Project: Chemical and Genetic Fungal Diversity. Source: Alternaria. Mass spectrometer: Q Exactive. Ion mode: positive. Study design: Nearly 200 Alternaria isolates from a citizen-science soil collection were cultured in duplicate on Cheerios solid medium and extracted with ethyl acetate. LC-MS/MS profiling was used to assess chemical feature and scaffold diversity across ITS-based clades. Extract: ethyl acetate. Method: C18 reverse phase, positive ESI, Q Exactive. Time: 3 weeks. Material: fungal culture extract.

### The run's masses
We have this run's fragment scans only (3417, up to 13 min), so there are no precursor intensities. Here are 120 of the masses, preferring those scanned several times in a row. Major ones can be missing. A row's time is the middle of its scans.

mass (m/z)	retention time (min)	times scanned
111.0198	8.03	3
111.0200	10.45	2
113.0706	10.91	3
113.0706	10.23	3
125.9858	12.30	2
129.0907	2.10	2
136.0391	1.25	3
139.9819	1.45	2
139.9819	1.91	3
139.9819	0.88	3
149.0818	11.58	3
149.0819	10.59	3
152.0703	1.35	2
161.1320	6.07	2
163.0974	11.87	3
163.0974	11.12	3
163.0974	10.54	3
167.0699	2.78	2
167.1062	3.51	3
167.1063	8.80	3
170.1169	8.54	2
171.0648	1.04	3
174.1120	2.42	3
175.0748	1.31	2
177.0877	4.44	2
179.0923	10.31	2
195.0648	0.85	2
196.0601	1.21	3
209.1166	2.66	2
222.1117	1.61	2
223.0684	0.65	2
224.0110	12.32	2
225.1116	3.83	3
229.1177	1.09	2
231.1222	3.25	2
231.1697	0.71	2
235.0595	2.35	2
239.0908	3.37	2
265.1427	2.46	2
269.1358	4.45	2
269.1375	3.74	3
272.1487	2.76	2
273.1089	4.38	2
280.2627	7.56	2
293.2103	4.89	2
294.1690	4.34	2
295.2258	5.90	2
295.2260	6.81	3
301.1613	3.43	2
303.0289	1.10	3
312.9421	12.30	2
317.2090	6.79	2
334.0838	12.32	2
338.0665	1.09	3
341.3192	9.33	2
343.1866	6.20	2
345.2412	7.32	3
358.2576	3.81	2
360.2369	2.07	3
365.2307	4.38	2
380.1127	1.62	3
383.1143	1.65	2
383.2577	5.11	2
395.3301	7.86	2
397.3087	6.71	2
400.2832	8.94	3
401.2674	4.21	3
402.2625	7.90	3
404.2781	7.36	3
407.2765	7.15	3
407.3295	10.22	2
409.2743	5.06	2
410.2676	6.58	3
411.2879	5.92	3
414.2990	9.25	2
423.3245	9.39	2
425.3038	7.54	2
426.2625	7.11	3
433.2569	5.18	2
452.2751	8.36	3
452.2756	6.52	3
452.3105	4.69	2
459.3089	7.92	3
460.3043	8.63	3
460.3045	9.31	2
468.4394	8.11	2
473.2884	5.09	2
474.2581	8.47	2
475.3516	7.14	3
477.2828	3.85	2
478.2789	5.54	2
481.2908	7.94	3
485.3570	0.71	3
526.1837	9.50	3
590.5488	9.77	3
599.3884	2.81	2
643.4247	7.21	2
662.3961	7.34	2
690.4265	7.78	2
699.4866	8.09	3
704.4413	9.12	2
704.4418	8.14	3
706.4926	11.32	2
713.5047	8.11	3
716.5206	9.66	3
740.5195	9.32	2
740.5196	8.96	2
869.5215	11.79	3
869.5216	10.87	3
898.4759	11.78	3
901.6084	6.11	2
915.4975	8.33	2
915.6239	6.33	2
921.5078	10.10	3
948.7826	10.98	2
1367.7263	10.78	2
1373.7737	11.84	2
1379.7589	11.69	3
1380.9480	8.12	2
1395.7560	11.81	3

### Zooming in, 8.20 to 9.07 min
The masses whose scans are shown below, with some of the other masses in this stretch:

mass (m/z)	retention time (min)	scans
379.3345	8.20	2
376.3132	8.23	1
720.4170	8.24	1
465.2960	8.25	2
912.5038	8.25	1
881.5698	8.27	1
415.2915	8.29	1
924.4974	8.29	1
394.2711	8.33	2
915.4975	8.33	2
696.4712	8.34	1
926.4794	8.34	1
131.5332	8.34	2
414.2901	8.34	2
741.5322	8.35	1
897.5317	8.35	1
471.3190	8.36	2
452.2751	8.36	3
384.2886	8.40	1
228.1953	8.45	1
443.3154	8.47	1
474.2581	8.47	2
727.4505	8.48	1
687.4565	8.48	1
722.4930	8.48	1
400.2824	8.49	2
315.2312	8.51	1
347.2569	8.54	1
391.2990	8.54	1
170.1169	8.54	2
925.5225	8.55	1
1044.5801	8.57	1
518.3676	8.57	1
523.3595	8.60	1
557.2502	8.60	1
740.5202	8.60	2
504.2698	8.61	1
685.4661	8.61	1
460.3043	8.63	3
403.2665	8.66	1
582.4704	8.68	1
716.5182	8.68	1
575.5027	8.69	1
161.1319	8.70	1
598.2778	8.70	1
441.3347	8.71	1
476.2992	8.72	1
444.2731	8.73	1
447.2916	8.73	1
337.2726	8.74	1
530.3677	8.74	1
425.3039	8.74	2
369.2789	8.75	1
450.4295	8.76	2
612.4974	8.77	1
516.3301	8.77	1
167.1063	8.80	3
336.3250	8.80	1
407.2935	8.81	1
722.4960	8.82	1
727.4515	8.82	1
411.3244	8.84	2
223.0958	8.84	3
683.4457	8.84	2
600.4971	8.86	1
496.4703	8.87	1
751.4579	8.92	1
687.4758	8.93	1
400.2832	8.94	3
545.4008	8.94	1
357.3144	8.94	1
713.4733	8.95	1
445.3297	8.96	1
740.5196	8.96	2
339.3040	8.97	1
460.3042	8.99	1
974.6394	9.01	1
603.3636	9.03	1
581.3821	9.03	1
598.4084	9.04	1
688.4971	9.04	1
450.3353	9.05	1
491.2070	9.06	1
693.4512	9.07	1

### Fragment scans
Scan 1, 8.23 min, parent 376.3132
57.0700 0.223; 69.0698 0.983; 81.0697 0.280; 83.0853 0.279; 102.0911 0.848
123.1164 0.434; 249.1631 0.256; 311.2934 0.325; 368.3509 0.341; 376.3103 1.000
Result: Small ions: 123.1164 C9H15+, 102.0911 C5H12NO+, 83.0853 C6H11+, 81.0697 C6H9+, 69.0698 C5H9+, 57.0700 C4H9+.

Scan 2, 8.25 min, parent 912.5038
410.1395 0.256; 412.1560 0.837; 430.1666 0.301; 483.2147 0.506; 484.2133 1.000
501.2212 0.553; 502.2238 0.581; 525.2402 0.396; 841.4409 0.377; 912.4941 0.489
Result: Unknown.

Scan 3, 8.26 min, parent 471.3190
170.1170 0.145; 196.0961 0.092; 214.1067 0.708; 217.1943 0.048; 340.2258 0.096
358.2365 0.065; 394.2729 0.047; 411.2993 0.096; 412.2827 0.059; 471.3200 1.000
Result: Neutral losses: C2H4O2 to 411.2993. Small ions: 170.1170 C9H16NO2+. Ranked ion formulas (unconfirmed): C28H43N2O4+ 0.15.

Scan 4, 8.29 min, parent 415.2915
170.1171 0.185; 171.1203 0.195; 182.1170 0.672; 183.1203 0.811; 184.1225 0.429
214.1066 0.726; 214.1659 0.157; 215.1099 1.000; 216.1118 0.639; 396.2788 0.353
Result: Small ions: 170.1171 C9H16NO2+.

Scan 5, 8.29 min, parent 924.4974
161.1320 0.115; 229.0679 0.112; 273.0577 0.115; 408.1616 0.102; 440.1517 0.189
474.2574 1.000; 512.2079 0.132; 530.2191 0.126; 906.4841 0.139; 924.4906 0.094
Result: Small ions: 161.1320 C12H17+.

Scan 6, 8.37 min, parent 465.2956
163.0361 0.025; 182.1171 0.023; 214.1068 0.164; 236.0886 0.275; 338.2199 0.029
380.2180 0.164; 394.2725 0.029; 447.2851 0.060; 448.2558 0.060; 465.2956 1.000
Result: Ion formula probably C28H42NaO4+. This ion alone may not settle the call.

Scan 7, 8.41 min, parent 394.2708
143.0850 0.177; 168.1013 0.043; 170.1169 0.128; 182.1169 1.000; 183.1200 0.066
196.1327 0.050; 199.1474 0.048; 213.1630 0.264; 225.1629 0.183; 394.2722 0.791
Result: Ion formula probably C26H36NO2+. Confidence 0.64.
Annotated peaks: 394.2722: C26H36NO2+ (precursor); 225.1629: C17H21+; 213.1630: C16H21+; 199.1474: C15H19+; 196.1327: C11H18NO2+; 182.1169: C10H16NO2+; 170.1169: C9H16NO2+; 168.1013: C9H14NO2+; 143.0850: C11H11+

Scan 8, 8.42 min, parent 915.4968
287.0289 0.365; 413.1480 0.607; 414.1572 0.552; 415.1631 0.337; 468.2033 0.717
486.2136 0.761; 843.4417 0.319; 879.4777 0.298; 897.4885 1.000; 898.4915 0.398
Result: Neutral losses: H2O to 897.4885, 2 H2O to 879.4777.

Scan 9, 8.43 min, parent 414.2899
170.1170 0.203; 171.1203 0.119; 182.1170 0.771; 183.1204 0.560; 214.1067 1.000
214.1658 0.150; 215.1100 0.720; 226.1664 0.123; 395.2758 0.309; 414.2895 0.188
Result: Small ions: 170.1170 C9H16NO2+.

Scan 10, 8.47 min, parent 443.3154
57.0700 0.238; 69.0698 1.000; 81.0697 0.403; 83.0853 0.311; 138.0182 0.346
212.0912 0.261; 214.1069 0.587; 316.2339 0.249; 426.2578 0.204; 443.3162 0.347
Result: Ion formula probably C28H43O4+. Confidence 0.62.
Annotated peaks: 443.3162: C28H43O4+ (precursor); 83.0853: C6H11+; 81.0697: C6H9+; 69.0698: C5H9+; 57.0700: C4H9+

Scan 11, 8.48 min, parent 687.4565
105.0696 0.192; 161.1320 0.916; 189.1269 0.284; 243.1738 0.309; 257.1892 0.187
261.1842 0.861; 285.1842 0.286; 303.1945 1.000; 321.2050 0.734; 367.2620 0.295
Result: Small ions: 161.1320 C12H17+, 105.0696 C8H9+. Ranked ion formulas (unconfirmed): C39H63N2O8+ 0.37.

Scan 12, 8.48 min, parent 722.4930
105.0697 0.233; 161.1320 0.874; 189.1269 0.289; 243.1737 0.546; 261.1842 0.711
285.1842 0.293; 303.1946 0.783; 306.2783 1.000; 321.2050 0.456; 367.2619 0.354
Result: Small ions: 161.1320 C12H17+, 105.0697 C8H9+. Ranked ion formulas (unconfirmed): C37H73NO10P+ 0.34.

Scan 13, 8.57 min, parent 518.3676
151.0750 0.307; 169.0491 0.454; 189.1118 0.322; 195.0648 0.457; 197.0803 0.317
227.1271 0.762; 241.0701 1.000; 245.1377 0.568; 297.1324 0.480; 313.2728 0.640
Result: C27H52NO8+; most likely C27H48O8 as [M+NH4]+. No structure assigned. Confidence 0.90.
Annotated peaks: 313.2728: C19H37O3+; 245.1377: C12H21O5+; 241.0701: C11H13O6+; 227.1271: C12H19O4+; 197.0803: C10H13O4+; 195.0648: C10H11O4+; 189.1118: C9H17O4+; 169.0491: C8H9O4+; 151.0750: C9H11O2+

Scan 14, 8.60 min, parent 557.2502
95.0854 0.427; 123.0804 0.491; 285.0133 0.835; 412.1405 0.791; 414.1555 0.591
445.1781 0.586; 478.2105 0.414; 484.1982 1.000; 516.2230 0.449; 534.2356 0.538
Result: Small ions: 123.0804 C8H11O+, 95.0854 C7H11+.

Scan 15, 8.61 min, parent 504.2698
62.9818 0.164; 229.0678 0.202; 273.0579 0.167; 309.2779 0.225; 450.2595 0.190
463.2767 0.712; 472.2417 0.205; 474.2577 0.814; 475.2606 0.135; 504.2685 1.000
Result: Not annotated.

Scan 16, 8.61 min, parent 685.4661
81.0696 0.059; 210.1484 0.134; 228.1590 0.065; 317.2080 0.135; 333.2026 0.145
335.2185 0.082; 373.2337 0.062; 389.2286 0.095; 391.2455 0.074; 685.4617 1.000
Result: Small ions: 81.0696 C6H9+.

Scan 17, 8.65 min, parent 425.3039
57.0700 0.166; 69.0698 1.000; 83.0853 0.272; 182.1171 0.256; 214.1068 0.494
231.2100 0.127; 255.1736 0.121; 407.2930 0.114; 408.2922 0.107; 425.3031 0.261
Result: Ion formula probably C28H41O3+. Confidence 0.86.
Annotated peaks: 425.3031: C28H41O3+ (precursor); 407.2930: C28H39O2+ (loss of H2O); 255.1736: C18H23O+; 231.2100: C17H27+; 83.0853: C6H11+; 69.0698: C5H9+; 57.0700: C4H9+

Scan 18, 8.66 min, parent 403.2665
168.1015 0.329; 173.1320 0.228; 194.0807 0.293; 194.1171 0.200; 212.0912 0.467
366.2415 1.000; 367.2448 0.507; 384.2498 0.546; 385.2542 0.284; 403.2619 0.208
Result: Neutral losses: 2 H2O to 367.2448. Small ions: 173.1320 C13H17+.

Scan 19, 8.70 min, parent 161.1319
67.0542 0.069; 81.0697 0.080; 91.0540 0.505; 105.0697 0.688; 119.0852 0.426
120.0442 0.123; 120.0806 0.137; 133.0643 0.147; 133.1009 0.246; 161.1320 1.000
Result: Neutral losses: C2H4 to 133.1009, C3H6 to 119.0852, C4H8 to 105.0697. Ranked ion formulas (unconfirmed): C12H17+ 0.51. If C12H17+: assigned ions: 133.1009 C10H13+, 119.0852 C9H11+, 105.0697 C8H9+, 91.0540 C7H7+, 81.0697 C6H9+, 67.0542 C5H7+.

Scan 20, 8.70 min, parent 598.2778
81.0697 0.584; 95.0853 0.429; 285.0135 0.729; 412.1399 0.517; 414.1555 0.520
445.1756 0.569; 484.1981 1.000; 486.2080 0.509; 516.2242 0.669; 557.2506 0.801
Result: Small ions: 95.0853 C7H11+, 81.0697 C6H9+.

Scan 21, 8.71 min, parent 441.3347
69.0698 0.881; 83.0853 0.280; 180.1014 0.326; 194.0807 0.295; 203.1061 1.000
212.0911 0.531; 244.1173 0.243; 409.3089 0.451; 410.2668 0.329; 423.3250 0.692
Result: C29H45O3+; most likely C29H44O3 as [M+H]+. No structure assigned. Confidence 0.83.
Annotated peaks: 423.3250: C29H43O2+ (loss of H2O); 409.3089: C28H41O2+ (loss of CH4O); 203.1061: C13H15O2+; 83.0853: C6H11+; 69.0698: C5H9+

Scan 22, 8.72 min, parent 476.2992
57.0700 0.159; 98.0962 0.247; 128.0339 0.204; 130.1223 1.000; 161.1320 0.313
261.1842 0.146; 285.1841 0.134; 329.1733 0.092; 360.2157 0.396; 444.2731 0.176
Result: C27H42NO6+; most likely C27H41NO6 as [M+H]+. No structure assigned. Confidence 0.82.
Annotated peaks: 444.2731: C26H38NO5+ (loss of CH4O); 360.2157: C21H30NO4+; 329.1733: C20H25O4+; 285.1841: C19H25O2+; 261.1842: C17H25O2+; 161.1320: C12H17+; 130.1223: C7H16NO+; 128.0339: C5H6NO3+; 98.0962: C6H12N+; 57.0700: C4H9+

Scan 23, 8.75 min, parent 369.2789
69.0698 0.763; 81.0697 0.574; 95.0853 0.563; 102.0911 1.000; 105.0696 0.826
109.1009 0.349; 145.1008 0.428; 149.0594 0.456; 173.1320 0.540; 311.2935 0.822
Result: Small ions: 173.1320 C13H17+, 145.1008 C11H13+, 109.1009 C8H13+, 105.0696 C8H9+, 102.0911 C5H12NO+, 95.0853 C7H11+, 81.0697 C6H9+, 69.0698 C5H9+.

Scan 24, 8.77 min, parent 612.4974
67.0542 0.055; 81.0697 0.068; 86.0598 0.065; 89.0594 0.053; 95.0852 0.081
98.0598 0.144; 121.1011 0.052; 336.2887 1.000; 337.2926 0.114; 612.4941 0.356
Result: Ranked ion formulas (unconfirmed): C39H66NO4+ 0.88. If C39H66NO4+: peaks explained: 336.2887 C21H38NO2+, 95.0852 C7H11+, 81.0697 C6H9+, 67.0542 C5H7+.

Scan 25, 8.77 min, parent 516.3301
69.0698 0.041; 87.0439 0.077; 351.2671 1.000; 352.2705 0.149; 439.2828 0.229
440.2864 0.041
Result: Ion formula probably C30H46NO6+. Confidence 0.63.
Annotated peaks: 439.2828: C28H39O4+ (loss of C2H7NO2); 351.2671: C25H35O+; 87.0439: C4H7O2+; 69.0698: C5H9+

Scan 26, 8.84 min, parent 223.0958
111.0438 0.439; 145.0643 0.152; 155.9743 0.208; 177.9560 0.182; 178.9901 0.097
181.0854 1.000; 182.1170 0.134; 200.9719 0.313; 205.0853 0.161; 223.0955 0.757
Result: C12H15O4+; most likely C12H14O4 as [M+H]+. No structure assigned. Confidence 0.82.
Annotated peaks: 223.0955: C12H15O4+ (precursor); 205.0853: C12H13O3+ (loss of H2O); 181.0854: C10H13O3+ (loss of C2H2O); 145.0643: C10H9O+ (loss of C2H6O3); 111.0438: C6H7O2+

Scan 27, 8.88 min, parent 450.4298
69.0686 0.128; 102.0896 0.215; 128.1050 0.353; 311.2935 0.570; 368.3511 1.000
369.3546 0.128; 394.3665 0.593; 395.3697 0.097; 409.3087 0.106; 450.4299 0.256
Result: Composition C29H56NO2+; not identified further. This scan alone may not settle the call. Confidence 0.93.
Annotated peaks: 450.4299: C29H56NO2+ (precursor); 394.3665: C25H48NO2+ (loss of C4H8); 368.3511: C23H46NO2+ (loss of C6H10); 311.2935: C20H39O2+

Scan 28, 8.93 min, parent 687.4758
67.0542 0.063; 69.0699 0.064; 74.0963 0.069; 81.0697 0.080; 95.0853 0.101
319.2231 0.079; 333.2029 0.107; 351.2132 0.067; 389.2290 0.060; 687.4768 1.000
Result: Small ions: 95.0853 C7H11+, 81.0697 C6H9+, 74.0963 C4H12N+, 69.0699 C5H9+, 67.0542 C5H7+.

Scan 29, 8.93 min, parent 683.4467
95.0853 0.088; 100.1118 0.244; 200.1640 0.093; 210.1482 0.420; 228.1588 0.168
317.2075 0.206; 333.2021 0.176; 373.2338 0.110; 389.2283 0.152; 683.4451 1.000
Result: Ion formula probably C39H64NaO8+. This spectrum alone may not be enough to confirm it. Confidence 0.71.
Annotated peaks: 683.4451: C39H64NaO8+ (precursor); 389.2283: C21H34NaO5+; 373.2338: C21H34NaO4+; 333.2021: C18H30NaO4+; 317.2075: C18H30NaO3+; 95.0853: C7H11+

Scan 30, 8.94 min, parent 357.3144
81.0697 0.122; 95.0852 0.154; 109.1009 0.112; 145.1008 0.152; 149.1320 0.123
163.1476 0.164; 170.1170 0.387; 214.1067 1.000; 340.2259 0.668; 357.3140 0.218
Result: C25H41O+; most likely C25H40O as [M+H]+. No structure assigned. Much of the strong signal is not assigned to this ion.

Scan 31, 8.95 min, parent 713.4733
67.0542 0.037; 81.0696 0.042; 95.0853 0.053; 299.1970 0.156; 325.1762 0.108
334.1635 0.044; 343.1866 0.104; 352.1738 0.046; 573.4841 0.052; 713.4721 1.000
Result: Small ions: 95.0853 C7H11+, 81.0696 C6H9+, 67.0542 C5H7+.

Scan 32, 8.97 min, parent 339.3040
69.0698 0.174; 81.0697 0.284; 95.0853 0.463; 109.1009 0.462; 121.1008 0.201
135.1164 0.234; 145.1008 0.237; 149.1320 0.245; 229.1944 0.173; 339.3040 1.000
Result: Elutes with scan 30, and the two masses fit one molecule, C25H40O, as [M+H]+ there and [M+H-H2O]+ here. So this ion is probably C25H39+.
Possible structures for C25H42O2 [M+H-2H2O]+ (probability): CC(=CCCC(C)C1CCC2(C)CC3(O)C(C)CCC3C(C)=CCC12)CO: 11%; CC(=CCCC(C)C1(O)CCC(C)=CCC=C(C)CCC=C(C)CC1)CO: 4%; not listed: 85%
Annotated peaks: 339.3040: C25H39+ (precursor); 229.1944: C17H25+; 149.1320: C11H17+; 145.1008: C11H13+; 135.1164: C10H15+; 109.1009: C8H13+; 95.0853: C7H11+; 81.0697: C6H9+; 69.0698: C5H9+

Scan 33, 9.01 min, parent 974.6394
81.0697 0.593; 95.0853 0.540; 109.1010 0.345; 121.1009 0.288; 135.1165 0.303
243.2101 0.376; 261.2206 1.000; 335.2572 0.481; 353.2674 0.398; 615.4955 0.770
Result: Small ions: 135.1165 C10H15+, 109.1010 C8H13+, 95.0853 C7H11+, 81.0697 C6H9+.

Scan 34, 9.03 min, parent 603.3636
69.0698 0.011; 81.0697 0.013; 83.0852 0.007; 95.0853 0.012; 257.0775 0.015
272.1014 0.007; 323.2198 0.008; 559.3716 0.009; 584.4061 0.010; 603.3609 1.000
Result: Ion formula probably C36H52NaO6+. Confidence 0.51.
Annotated peaks: 603.3609: C36H52NaO6+ (precursor); 323.2198: C19H31O4+; 272.1014: C14H17NaO4+•; 257.0775: C13H14NaO4+; 95.0853: C7H11+; 83.0852: C6H11+; 81.0697: C6H9+; 69.0698: C5H9+

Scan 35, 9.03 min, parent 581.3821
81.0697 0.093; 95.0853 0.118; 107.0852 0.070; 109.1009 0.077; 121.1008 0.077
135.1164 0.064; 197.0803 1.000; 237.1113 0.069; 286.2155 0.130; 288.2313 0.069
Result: Small ions: 135.1164 C10H15+, 109.1009 C8H13+, 107.0852 C8H11+, 95.0853 C7H11+, 81.0697 C6H9+.

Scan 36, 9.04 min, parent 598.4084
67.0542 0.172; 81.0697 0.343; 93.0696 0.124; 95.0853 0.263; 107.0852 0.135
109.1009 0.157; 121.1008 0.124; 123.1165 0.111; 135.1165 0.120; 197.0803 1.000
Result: C36H56NO6+; most likely C36H52O6 as [M+NH4]+. No structure assigned. Confidence 0.88.
Annotated peaks: 197.0803: C10H13O4+; 135.1165: C10H15+; 123.1165: C9H15+; 109.1009: C8H13+; 107.0852: C8H11+; 95.0853: C7H11+; 93.0696: C7H9+; 81.0697: C6H9+; 67.0542: C5H7+

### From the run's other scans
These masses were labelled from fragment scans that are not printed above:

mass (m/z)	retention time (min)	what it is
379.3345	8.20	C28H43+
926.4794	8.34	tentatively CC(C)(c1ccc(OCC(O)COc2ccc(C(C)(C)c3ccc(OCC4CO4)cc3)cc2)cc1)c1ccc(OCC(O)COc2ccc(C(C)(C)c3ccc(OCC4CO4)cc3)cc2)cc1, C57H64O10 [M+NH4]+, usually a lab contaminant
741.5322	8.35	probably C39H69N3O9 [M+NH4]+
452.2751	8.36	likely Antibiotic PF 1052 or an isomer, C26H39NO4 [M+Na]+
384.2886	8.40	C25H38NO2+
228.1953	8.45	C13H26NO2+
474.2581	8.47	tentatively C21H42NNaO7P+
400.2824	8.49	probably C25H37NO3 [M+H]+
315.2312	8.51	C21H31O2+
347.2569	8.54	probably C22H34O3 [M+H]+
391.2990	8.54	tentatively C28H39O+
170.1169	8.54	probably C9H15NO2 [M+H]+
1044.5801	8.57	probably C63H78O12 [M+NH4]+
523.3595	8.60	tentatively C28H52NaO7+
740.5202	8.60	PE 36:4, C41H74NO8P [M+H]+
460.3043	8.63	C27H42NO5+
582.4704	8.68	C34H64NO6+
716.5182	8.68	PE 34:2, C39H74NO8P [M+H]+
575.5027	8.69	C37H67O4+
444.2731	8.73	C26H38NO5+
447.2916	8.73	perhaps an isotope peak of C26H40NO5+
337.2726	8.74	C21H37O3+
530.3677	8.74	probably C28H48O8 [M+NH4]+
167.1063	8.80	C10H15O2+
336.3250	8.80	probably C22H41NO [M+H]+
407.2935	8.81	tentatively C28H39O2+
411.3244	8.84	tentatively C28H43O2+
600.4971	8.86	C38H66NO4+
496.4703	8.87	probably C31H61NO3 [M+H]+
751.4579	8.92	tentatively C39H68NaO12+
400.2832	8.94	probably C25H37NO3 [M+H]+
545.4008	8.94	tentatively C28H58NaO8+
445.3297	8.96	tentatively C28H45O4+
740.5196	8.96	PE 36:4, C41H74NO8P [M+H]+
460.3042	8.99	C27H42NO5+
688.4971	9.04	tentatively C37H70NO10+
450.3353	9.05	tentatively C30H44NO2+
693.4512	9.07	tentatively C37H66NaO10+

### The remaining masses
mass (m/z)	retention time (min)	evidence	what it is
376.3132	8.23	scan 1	no label
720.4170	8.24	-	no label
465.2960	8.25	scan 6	tentatively C28H42NaO4+
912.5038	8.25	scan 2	no label
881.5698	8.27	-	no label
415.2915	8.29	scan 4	no label
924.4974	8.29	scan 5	no label
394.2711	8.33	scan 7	tentatively C26H36NO2+
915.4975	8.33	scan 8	no label
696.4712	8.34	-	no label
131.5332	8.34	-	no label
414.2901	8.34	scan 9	no label
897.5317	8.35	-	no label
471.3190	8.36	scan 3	no label
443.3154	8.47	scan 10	tentatively C28H43O4+
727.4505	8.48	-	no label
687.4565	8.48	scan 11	no label
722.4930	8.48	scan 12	no label
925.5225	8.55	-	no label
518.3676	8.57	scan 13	probably C27H48O8 [M+NH4]+
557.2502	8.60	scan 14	no label
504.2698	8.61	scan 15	no label
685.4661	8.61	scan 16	no label
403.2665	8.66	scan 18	no label
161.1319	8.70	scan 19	no label
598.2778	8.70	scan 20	no label
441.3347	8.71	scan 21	probably C29H44O3 [M+H]+
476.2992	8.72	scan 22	probably C27H41NO6 [M+H]+
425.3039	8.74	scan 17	tentatively C28H41O3+
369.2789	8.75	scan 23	no label
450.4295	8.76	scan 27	probably C29H56NO2+
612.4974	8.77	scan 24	no label
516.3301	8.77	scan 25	tentatively C30H46NO6+
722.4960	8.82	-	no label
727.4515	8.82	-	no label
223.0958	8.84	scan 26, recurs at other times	probably C12H14O4 [M+H]+ (perhaps background, or a peak's tail)
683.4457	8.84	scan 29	tentatively C39H64NaO8+
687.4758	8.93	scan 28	no label
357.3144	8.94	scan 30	probably C25H40O [M+H]+ (the spectrum may be mixed)
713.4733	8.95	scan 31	no label
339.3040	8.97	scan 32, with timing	probably [M+H-H2O]+ of the molecule that gives 357.3144 (C25H40O)
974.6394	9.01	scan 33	no label
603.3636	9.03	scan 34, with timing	probably [M+Na]+ of the molecule that gives 598.4084 (C36H52O6)
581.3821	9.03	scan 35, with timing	probably [M+H]+ of the molecule that gives 598.4084 (C36H52O6)
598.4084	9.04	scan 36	probably C36H52O6 [M+NH4]+
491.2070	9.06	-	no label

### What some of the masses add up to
- At 8.94 min, 2 masses probably come from one molecule, C25H40O: 357.3144 [M+H]+ and 339.3040 [M+H-H2O]+.
- At 9.04 min, 3 masses probably come from one molecule, C36H52O6: 598.4084 [M+NH4]+, 581.3821 [M+H]+ and 603.3636 [M+Na]+.